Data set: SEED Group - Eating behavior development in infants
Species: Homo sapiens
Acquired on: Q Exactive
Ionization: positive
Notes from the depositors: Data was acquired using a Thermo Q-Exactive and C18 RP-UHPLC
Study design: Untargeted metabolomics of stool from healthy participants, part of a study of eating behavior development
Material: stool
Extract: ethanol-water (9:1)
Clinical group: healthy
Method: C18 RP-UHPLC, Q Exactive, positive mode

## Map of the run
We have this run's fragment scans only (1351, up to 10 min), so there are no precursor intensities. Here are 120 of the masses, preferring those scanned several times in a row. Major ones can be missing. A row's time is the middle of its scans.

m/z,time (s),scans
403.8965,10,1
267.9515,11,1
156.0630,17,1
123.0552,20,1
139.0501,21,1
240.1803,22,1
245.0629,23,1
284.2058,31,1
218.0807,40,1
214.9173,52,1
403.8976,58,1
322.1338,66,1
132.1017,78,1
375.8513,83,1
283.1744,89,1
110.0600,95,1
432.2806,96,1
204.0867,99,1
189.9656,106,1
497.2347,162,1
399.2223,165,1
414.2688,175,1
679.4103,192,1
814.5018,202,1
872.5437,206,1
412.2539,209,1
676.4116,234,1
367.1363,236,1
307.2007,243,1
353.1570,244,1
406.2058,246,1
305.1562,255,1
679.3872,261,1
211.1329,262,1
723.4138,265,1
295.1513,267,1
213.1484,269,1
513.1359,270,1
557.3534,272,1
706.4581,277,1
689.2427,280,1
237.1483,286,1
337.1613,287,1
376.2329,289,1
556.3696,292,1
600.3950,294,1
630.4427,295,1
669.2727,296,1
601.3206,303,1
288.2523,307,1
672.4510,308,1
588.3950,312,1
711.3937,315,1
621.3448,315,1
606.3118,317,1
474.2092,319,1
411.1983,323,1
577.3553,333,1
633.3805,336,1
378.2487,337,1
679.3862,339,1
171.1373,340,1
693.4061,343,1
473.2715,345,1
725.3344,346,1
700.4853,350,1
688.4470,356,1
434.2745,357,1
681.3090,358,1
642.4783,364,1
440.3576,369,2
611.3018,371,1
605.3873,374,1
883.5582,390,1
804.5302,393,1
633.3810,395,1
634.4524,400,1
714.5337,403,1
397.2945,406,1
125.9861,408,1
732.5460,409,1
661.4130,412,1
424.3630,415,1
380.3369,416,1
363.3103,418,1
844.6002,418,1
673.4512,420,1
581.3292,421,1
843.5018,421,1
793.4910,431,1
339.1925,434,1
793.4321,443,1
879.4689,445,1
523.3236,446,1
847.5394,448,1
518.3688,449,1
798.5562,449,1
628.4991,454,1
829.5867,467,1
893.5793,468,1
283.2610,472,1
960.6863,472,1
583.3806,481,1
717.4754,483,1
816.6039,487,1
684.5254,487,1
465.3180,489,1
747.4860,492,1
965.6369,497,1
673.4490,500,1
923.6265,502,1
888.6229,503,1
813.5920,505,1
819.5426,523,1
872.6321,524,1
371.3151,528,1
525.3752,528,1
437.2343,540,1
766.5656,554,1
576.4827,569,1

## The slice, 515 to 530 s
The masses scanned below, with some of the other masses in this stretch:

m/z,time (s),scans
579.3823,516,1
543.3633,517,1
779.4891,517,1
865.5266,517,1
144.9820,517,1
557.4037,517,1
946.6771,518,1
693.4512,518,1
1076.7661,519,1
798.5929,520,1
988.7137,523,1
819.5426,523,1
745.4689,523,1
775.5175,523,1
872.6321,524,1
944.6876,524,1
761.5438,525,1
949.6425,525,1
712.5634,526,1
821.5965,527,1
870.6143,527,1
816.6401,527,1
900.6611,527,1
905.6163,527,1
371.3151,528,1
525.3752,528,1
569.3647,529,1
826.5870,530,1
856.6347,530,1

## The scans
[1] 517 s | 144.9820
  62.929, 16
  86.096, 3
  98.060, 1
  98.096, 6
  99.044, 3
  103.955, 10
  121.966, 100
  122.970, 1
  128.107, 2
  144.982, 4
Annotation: Reads as inorganic or metal-containing ion. (p = 0.80)

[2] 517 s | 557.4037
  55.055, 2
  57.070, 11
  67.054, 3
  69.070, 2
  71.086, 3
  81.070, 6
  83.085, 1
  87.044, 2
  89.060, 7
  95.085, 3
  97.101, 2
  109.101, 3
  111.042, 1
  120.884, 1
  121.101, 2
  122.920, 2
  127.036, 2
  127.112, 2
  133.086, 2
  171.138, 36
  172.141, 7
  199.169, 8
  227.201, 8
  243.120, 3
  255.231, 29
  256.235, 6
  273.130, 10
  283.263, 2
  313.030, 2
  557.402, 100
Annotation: Tentative composition C31H57O8+. This ion alone may not settle the call. (p = 0.66).
Peak formulas, by exact mass: m/z 55.055 C4H7+ | m/z 57.070 C4H9+ | m/z 67.054 C5H7+ | m/z 69.070 C5H9+ | m/z 71.086 C5H11+ | m/z 81.070 C6H9+ | m/z 87.044 C4H7O2+ | m/z 95.085 C7H11+ | m/z 97.101 C7H13+ | m/z 109.101 C8H13+ | m/z 121.101 C9H13+ | m/z 127.112 C8H15O+ | m/z 171.138 C10H19O2+ | m/z 199.169 C12H23O2+ | m/z 227.201 C14H27O2+ | m/z 255.231 C16H31O2+ | m/z 283.263 C18H35O2+ | m/z 557.402 C31H57O8+ precursor

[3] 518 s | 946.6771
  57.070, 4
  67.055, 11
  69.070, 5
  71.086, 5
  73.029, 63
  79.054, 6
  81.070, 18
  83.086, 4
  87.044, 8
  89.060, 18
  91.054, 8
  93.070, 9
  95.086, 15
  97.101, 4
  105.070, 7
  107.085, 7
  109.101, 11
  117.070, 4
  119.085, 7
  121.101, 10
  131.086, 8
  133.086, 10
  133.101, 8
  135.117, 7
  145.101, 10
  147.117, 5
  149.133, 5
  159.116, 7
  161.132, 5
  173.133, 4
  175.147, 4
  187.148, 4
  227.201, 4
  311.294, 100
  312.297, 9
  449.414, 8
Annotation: Tentative composition C48H97O17+. What was isolated is the M+1 isotope of that ion. (p = 0.59)

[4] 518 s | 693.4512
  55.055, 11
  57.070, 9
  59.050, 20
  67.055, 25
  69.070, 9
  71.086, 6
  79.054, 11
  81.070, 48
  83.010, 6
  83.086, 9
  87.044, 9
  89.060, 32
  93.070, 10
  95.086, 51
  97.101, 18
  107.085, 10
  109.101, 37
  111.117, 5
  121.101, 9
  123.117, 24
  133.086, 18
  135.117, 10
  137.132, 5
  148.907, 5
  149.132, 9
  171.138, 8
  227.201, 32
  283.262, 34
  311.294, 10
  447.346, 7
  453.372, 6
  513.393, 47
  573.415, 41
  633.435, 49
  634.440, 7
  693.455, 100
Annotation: Likely formula C37H66O10 ([M+Na]+, ion C37H66NaO10+). (p = 0.77).
Peak formulas, by exact mass: m/z 55.055 C4H7+ | m/z 57.070 C4H9+ | m/z 59.050 C3H7O+ | m/z 67.055 C5H7+ | m/z 69.070 C5H9+ | m/z 71.086 C5H11+ | m/z 79.054 C6H7+ | m/z 81.070 C6H9+ | m/z 83.010 C2H4NaO2+ | m/z 83.086 C6H11+ | m/z 87.044 C4H7O2+ | m/z 93.070 C7H9+ | m/z 95.086 C7H11+ | m/z 97.101 C7H13+ | m/z 107.085 C8H11+ | m/z 109.101 C8H13+ | m/z 111.117 C8H15+ | m/z 121.101 C9H13+ | m/z 123.117 C9H15+ | m/z 135.117 C10H15+ | m/z 137.132 C10H17+ | m/z 149.132 C11H17+ | m/z 171.138 C10H19O2+ | m/z 227.201 C14H27O2+ | m/z 283.262 C18H35O2+ | m/z 311.294 C20H39O2+ | m/z 453.372 C29H50NaO2+ | m/z 513.393 C31H54NaO4+ | m/z 693.455 C37H66NaO10+ precursor

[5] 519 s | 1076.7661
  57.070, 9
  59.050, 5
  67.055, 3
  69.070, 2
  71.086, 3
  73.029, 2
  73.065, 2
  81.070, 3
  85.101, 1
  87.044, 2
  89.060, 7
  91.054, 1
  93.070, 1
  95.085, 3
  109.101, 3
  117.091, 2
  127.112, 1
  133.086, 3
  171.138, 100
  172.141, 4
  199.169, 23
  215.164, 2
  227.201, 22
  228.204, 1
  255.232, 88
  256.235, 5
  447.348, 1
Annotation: By mass alone: 171.138 C10H19O2+, 89.060 C4H9O2+, 59.050 C3H7O+, 57.070 C4H9+. No confident formula. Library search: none.

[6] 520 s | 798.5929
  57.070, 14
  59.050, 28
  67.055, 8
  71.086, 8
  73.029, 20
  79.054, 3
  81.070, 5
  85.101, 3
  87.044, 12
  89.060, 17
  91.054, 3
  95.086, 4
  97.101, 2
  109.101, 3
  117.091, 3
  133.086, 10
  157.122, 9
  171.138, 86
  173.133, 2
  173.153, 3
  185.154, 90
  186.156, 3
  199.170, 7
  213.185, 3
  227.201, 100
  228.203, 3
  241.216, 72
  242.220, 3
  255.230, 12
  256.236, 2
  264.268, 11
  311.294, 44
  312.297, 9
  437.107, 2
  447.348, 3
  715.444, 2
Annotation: By mass alone: 157.122 C9H17O2+, 89.060 C4H9O2+, 87.044 C4H7O2+, 73.029 C3H5O2+, 71.086 C5H11+, 67.055 C5H7+, 59.050 C3H7O+, 57.070 C4H9+. Often a marker: 89.060 (polyethylene glycol unit); isomers are possible. No confident formula. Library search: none.

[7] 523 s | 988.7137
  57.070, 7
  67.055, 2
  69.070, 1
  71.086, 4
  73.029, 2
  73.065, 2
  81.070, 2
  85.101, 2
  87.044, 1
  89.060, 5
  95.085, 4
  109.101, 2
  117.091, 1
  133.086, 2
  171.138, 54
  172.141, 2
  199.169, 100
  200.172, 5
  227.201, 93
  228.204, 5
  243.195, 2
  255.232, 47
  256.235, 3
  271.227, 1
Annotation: Likely formula C50H98O17 ([M+NH4]+, ion C50H102NO17+). (p = 0.75).
Chance of each structure for C50H98O17 [M+NH4]+: 0.16 CCCCCCCCCCCC(=O)OCCOCCOCCOCCOCCOCCOCCOCCOCCOCCOCCOCCOCCOCCOC(=O)CCCCCCCCC (in silico) | 0.84 other
Peak formulas, by exact mass: m/z 57.070 C4H9+ | m/z 89.060 C4H9O2+ | m/z 171.138 C10H19O2+ | m/z 199.169 C12H23O2+ | m/z 227.201 C14H27O2+ | m/z 255.232 C16H31O2+

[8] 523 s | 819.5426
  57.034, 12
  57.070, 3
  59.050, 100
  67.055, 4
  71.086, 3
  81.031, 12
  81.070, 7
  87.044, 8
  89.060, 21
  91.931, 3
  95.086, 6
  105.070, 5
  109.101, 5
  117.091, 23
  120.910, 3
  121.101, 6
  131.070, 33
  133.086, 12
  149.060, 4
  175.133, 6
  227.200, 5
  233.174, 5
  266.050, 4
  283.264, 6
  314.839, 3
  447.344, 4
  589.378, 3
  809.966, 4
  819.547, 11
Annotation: By mass alone: 131.070 C6H11O3+, 121.101 C9H13+, 105.070 C8H9+, 95.086 C7H11+, 89.060 C4H9O2+, 87.044 C4H7O2+, 81.070 C6H9+, 59.050 C3H7O+, 57.034 C3H5O+. Often a marker: 89.060 (polyethylene glycol unit); isomers are possible. No confident formula. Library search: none.

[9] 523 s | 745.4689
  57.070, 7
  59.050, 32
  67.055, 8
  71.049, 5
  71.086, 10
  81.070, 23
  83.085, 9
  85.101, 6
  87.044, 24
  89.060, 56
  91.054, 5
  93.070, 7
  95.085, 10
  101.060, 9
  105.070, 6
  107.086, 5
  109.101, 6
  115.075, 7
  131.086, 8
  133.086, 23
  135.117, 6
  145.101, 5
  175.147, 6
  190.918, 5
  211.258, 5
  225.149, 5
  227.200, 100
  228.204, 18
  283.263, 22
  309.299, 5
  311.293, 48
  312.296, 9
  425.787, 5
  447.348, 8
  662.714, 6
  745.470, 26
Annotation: By mass alone: 135.117 C10H15+, 131.086 C10H11+, 115.075 C6H11O2+, 109.101 C8H13+, 107.086 C8H11+, 105.070 C8H9+, 101.060 C5H9O2+, 95.085 C7H11+, 93.070 C7H9+, 89.060 C4H9O2+, 87.044 C4H7O2+, 85.101 C6H13+, 83.085 C6H11+, 81.070 C6H9+, 71.086 C5H11+, 71.049 C4H7O+, 67.055 C5H7+, 59.050 C3H7O+, 57.070 C4H9+. Often a marker: 89.060 (polyethylene glycol unit); isomers are possible. No confident formula. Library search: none.

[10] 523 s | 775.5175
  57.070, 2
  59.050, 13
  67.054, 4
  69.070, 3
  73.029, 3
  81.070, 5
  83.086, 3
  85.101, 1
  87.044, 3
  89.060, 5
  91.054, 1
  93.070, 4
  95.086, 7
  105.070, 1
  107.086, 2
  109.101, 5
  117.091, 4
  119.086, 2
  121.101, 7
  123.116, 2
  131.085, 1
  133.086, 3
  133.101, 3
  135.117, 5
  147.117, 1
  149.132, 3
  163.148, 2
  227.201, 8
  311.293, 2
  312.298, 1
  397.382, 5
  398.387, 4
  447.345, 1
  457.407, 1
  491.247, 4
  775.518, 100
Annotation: By mass alone: 163.148 C12H19+, 149.132 C11H17+, 147.117 C11H15+, 135.117 C10H15+, 131.085 C10H11+, 123.116 C9H15+, 121.101 C9H13+, 119.086 C9H11+, 117.091 C6H13O2+, 109.101 C8H13+, 107.086 C8H11+, 105.070 C8H9+, 95.086 C7H11+, 93.070 C7H9+, 91.054 C7H7+, 89.060 C4H9O2+, 87.044 C4H7O2+, 85.101 C6H13+, 83.086 C6H11+, 81.070 C6H9+, 73.029 C3H5O2+, 69.070 C5H9+, 67.054 C5H7+, 59.050 C3H7O+, 57.070 C4H9+. Often a marker: 89.060 (polyethylene glycol unit); isomers are possible. No confident formula. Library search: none.

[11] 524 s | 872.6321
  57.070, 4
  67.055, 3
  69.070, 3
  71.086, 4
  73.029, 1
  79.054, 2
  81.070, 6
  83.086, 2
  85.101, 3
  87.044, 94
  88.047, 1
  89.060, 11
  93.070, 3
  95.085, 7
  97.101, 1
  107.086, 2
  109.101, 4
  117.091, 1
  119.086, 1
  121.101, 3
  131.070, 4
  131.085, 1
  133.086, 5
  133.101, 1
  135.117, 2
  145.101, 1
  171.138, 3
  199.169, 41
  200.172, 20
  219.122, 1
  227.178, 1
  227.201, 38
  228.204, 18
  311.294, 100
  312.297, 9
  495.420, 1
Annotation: Tentative composition C44H90NO15+. (p = 0.56).
Chance of each structure for C44H86O15 [M+NH4]+: 0.43 CCCCCCCCCCCCCCCCCC(=O)OCCOCCOCCOCCOCCOCCOCCOCCOCCOCCOCCOCCOC(C)=O | 0.57 other
Peak formulas, by exact mass: m/z 57.070 C4H9+ | m/z 71.086 C5H11+ | m/z 81.070 C6H9+ | m/z 87.044 C4H7O2+ | m/z 89.060 C4H9O2+ | m/z 95.085 C7H11+ | m/z 131.070 C6H11O3+ | m/z 199.169 C12H23O2+ | m/z 227.201 C14H27O2+ | m/z 311.294 C20H39O2+

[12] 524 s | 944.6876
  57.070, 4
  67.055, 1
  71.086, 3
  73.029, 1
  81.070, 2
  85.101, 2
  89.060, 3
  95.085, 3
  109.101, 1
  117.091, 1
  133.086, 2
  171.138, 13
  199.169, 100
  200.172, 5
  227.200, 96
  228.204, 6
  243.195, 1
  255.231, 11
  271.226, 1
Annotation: Likely formula C48H94O16 ([M+NH4]+, ion C48H98NO16+). (p = 0.87).
Chance of each structure for C48H94O16 [M+NH4]+: 0.11 CCCCCCCCCCCCCC(=O)OCCOCCOCCOCCOCCOCCOCCOCCOCCOCCOCCOCCOCCOC(=O)CCCCCCC (in silico) | 0.10 CCCCCCCCCCCC(=O)OCCOCCOCCOCCOCCOCCOCCOCCOCCOCCOCCOCCOCCOC(=O)CCCCCCCCC (in silico) | 0.79 other
Peak formulas, by exact mass: m/z 57.070 C4H9+ | m/z 171.138 C10H19O2+ | m/z 199.169 C12H23O2+ | m/z 227.200 C14H27O2+ | m/z 255.231 C16H31O2+

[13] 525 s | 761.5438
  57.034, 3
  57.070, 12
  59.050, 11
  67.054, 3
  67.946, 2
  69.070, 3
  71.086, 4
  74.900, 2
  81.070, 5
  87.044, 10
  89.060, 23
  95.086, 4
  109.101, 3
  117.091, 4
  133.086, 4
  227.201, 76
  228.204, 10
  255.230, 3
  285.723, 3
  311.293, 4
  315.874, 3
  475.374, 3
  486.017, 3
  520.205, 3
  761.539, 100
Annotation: By mass alone: 95.086 C7H11+, 89.060 C4H9O2+, 87.044 C4H7O2+, 81.070 C6H9+, 71.086 C5H11+, 59.050 C3H7O+, 57.070 C4H9+. Often a marker: 89.060 (polyethylene glycol unit); isomers are possible. No confident formula. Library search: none.

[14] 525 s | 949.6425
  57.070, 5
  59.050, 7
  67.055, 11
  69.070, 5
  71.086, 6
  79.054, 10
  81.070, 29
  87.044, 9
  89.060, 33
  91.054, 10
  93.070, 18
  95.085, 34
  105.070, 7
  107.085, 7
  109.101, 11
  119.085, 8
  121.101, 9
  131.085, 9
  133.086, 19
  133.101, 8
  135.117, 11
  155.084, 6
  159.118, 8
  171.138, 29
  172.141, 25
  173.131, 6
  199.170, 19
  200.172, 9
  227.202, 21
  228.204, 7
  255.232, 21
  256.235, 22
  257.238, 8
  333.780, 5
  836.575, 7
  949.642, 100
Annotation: Appears at about the same time as scan 12, and the two masses fit one molecule, C48H94O16, as [M+NH4]+ there and [M+Na]+ here. The ion is then C48H94NaO16+.
Peak formulas, by exact mass: m/z 57.070 C4H9+ | m/z 59.050 C3H7O+ | m/z 67.055 C5H7+ | m/z 69.070 C5H9+ | m/z 71.086 C5H11+ | m/z 79.054 C6H7+ | m/z 81.070 C6H9+ | m/z 87.044 C4H7O2+ | m/z 89.060 C4H9O2+ | m/z 91.054 C7H7+ | m/z 93.070 C7H9+ | m/z 95.085 C7H11+ | m/z 105.070 C8H9+ | m/z 107.085 C8H11+ | m/z 109.101 C8H13+ | m/z 119.085 C9H11+ | m/z 121.101 C9H13+ | m/z 131.085 C10H11+ | m/z 135.117 C10H15+ | m/z 159.118 C12H15+ | m/z 171.138 C10H19O2+ | m/z 199.170 C12H23O2+ | m/z 227.202 C14H27O2+ | m/z 255.232 C16H31O2+ | m/z 949.642 C48H94NaO16+ precursor

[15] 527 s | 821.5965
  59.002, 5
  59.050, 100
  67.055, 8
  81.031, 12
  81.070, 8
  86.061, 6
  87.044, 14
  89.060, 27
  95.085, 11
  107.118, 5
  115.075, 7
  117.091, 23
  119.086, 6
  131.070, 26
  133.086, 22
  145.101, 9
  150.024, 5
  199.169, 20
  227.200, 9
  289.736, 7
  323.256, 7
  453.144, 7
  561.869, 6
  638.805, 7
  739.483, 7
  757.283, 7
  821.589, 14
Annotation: Likely formula C42H86O13 ([M+Na]+, ion C42H86NaO13+). This ion alone may not settle the call. (p = 0.73).
Peak formulas, by exact mass: m/z 59.050 C3H7O+ | m/z 67.055 C5H7+ | m/z 81.031 C3H6NaO+ | m/z 81.070 C6H9+ | m/z 87.044 C4H7O2+ | m/z 89.060 C4H9O2+ | m/z 95.085 C7H11+ | m/z 115.075 C6H11O2+ | m/z 117.091 C6H13O2+ | m/z 119.086 C9H11+ | m/z 131.070 C6H11O3+ | m/z 145.101 C11H13+ | m/z 199.169 C12H23O2+ | m/z 227.200 C14H27O2+ | m/z 821.589 C42H86NaO13+ precursor

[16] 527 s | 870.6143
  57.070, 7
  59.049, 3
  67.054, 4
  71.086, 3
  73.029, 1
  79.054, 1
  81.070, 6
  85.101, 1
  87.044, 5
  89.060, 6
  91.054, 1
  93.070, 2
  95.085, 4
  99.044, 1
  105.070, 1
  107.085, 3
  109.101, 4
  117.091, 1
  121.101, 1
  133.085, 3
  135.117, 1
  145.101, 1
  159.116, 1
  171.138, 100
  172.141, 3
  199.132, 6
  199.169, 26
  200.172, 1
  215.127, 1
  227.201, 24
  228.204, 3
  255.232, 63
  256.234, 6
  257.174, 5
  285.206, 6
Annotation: By mass alone: 89.060 C4H9O2+, 81.070 C6H9+, 57.070 C4H9+. No confident formula. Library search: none.

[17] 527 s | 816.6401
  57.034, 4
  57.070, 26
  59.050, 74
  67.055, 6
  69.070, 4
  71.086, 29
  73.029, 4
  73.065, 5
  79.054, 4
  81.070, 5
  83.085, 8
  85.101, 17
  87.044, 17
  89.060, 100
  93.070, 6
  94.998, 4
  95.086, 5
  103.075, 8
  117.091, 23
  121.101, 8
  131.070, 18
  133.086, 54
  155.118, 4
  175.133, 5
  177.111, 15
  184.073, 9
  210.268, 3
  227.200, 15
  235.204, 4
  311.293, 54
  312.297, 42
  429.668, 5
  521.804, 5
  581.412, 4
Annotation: Comes out with scan 15, and the two masses fit one molecule, C42H86O13, as [M+Na]+ there and [M+NH4]+ here. [M+NH4]+ of C42H86O13; a weak lead is CCCCCCCCCCCCCCCCCCOCCOCCOCCOCCOCCOCCOCCOCCOCCOCCOCCOCCO or something close to it. (p = 0.50).
Chance of each structure for C42H86O13 [M+NH4]+: 0.18 CCCCCCCCCCCCCCCCCCOCCOCCOCCOCCOCCOCCOCCOCCOCCOCCOCCOCCO | 0.82 other
Peak formulas, by exact mass: m/z 57.034 C3H5O+ | m/z 57.070 C4H9+ | m/z 59.050 C3H7O+ | m/z 67.055 C5H7+ | m/z 71.086 C5H11+ | m/z 73.065 C4H9O+ | m/z 79.054 C6H7+ | m/z 81.070 C6H9+ | m/z 83.085 C6H11+ | m/z 85.101 C6H13+ | m/z 87.044 C4H7O2+ | m/z 89.060 C4H9O2+ | m/z 93.070 C7H9+ | m/z 95.086 C7H11+ | m/z 103.075 C5H11O2+ | m/z 117.091 C6H13O2+ | m/z 121.101 C9H13+ | m/z 131.070 C6H11O3+ | m/z 175.133 C9H19O3+ | m/z 177.111 C8H17O4+ | m/z 227.200 C14H27O2+ | m/z 311.293 C20H39O2+

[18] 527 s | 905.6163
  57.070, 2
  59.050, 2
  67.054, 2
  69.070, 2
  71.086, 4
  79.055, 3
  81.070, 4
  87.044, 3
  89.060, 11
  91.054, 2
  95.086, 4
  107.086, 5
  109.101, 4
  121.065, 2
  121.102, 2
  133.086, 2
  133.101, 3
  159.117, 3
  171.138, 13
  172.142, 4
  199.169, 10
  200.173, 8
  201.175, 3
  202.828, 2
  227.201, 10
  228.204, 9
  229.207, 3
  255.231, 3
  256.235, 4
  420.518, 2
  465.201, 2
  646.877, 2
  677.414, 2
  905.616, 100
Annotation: Tentative composition C46H90NaO15+. (p = 0.58).
Chance of each structure for C46H90O15 [M+Na]+: 0.52 CCCCCCCCCCCC(=O)OCCOCCOCCOCCOCCOCCOCCOCCOCCOCCOCCOCCOC(=O)CCCCCCCCC | 0.48 other
Peak formulas, by exact mass: m/z 57.070 C4H9+ | m/z 59.050 C3H7O+ | m/z 67.054 C5H7+ | m/z 69.070 C5H9+ | m/z 71.086 C5H11+ | m/z 79.055 C6H7+ | m/z 81.070 C6H9+ | m/z 87.044 C4H7O2+ | m/z 89.060 C4H9O2+ | m/z 91.054 C7H7+ | m/z 95.086 C7H11+ | m/z 107.086 C8H11+ | m/z 109.101 C8H13+ | m/z 121.065 C8H9O+ | m/z 121.102 C9H13+ | m/z 159.117 C12H15+ | m/z 171.138 C10H19O2+ | m/z 199.169 C12H23O2+ | m/z 227.201 C14H27O2+ | m/z 255.231 C16H31O2+ | m/z 905.616 C46H90NaO15+ precursor

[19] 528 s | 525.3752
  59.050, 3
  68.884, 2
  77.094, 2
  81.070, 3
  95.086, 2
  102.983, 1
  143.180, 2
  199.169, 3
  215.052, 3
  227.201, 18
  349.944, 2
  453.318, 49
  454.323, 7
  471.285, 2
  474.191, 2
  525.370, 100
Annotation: By mass alone: 81.070 C6H9+, 59.050 C3H7O+. Ranked ion formulas (unconfirmed): C28H54NaO7+ 0.34. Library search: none.

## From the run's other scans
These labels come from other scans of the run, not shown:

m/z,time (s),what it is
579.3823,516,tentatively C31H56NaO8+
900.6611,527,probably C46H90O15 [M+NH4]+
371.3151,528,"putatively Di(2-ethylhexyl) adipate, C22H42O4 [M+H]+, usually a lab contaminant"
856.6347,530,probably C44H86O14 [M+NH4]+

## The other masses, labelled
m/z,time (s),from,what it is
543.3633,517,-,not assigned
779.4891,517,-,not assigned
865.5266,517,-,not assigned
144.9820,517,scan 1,probably an inorganic or metal-containing ion
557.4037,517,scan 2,tentatively C31H57O8+
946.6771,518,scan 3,perhaps an isotope peak of C48H97O17+
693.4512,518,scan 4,probably C37H66O10 [M+Na]+
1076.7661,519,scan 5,not assigned
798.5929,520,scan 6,not assigned
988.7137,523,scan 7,probably C50H98O17 [M+NH4]+
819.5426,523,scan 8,not assigned
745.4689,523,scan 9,not assigned
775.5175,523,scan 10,not assigned
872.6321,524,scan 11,tentatively C44H90NO15+
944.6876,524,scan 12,probably C48H94O16 [M+NH4]+
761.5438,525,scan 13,not assigned
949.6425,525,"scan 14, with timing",probably [M+Na]+ of the molecule that gives 944.6876 (C48H94O16)
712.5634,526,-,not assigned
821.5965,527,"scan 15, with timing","probably [M+Na]+ of the molecule that gives 816.6401 (C42H86O13), usually a lab contaminant"
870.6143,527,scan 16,not assigned
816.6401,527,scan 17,"tentatively CCCCCCCCCCCCCCCCCCOCCOCCOCCOCCOCCOCCOCCOCCOCCOCCOCCOCCO or an isomer, C42H86O13 [M+NH4]+, usually a lab contaminant"
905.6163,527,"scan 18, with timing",probably [M+Na]+ of the molecule that gives 900.6611 (C46H90O15)
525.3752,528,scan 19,not assigned
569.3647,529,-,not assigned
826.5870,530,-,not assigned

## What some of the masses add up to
- At 524 s, 2 masses probably come from one molecule, C48H94O16: 944.6876 [M+NH4]+ and 949.6425 [M+Na]+.
- At 527 s, 2 masses probably come from one molecule, tentatively CCCCCCCCCCCCCCCCCCOCCOCCOCCOCCOCCOCCOCCOCCOCCOCCOCCOCCO or an isomer (C42H86O13), usually a lab contaminant: 816.6401 [M+NH4]+ and 821.5965 [M+Na]+.
- At 527 s, 2 masses probably come from one molecule, C46H90O15: 900.6611 [M+NH4]+ and 905.6163 [M+Na]+.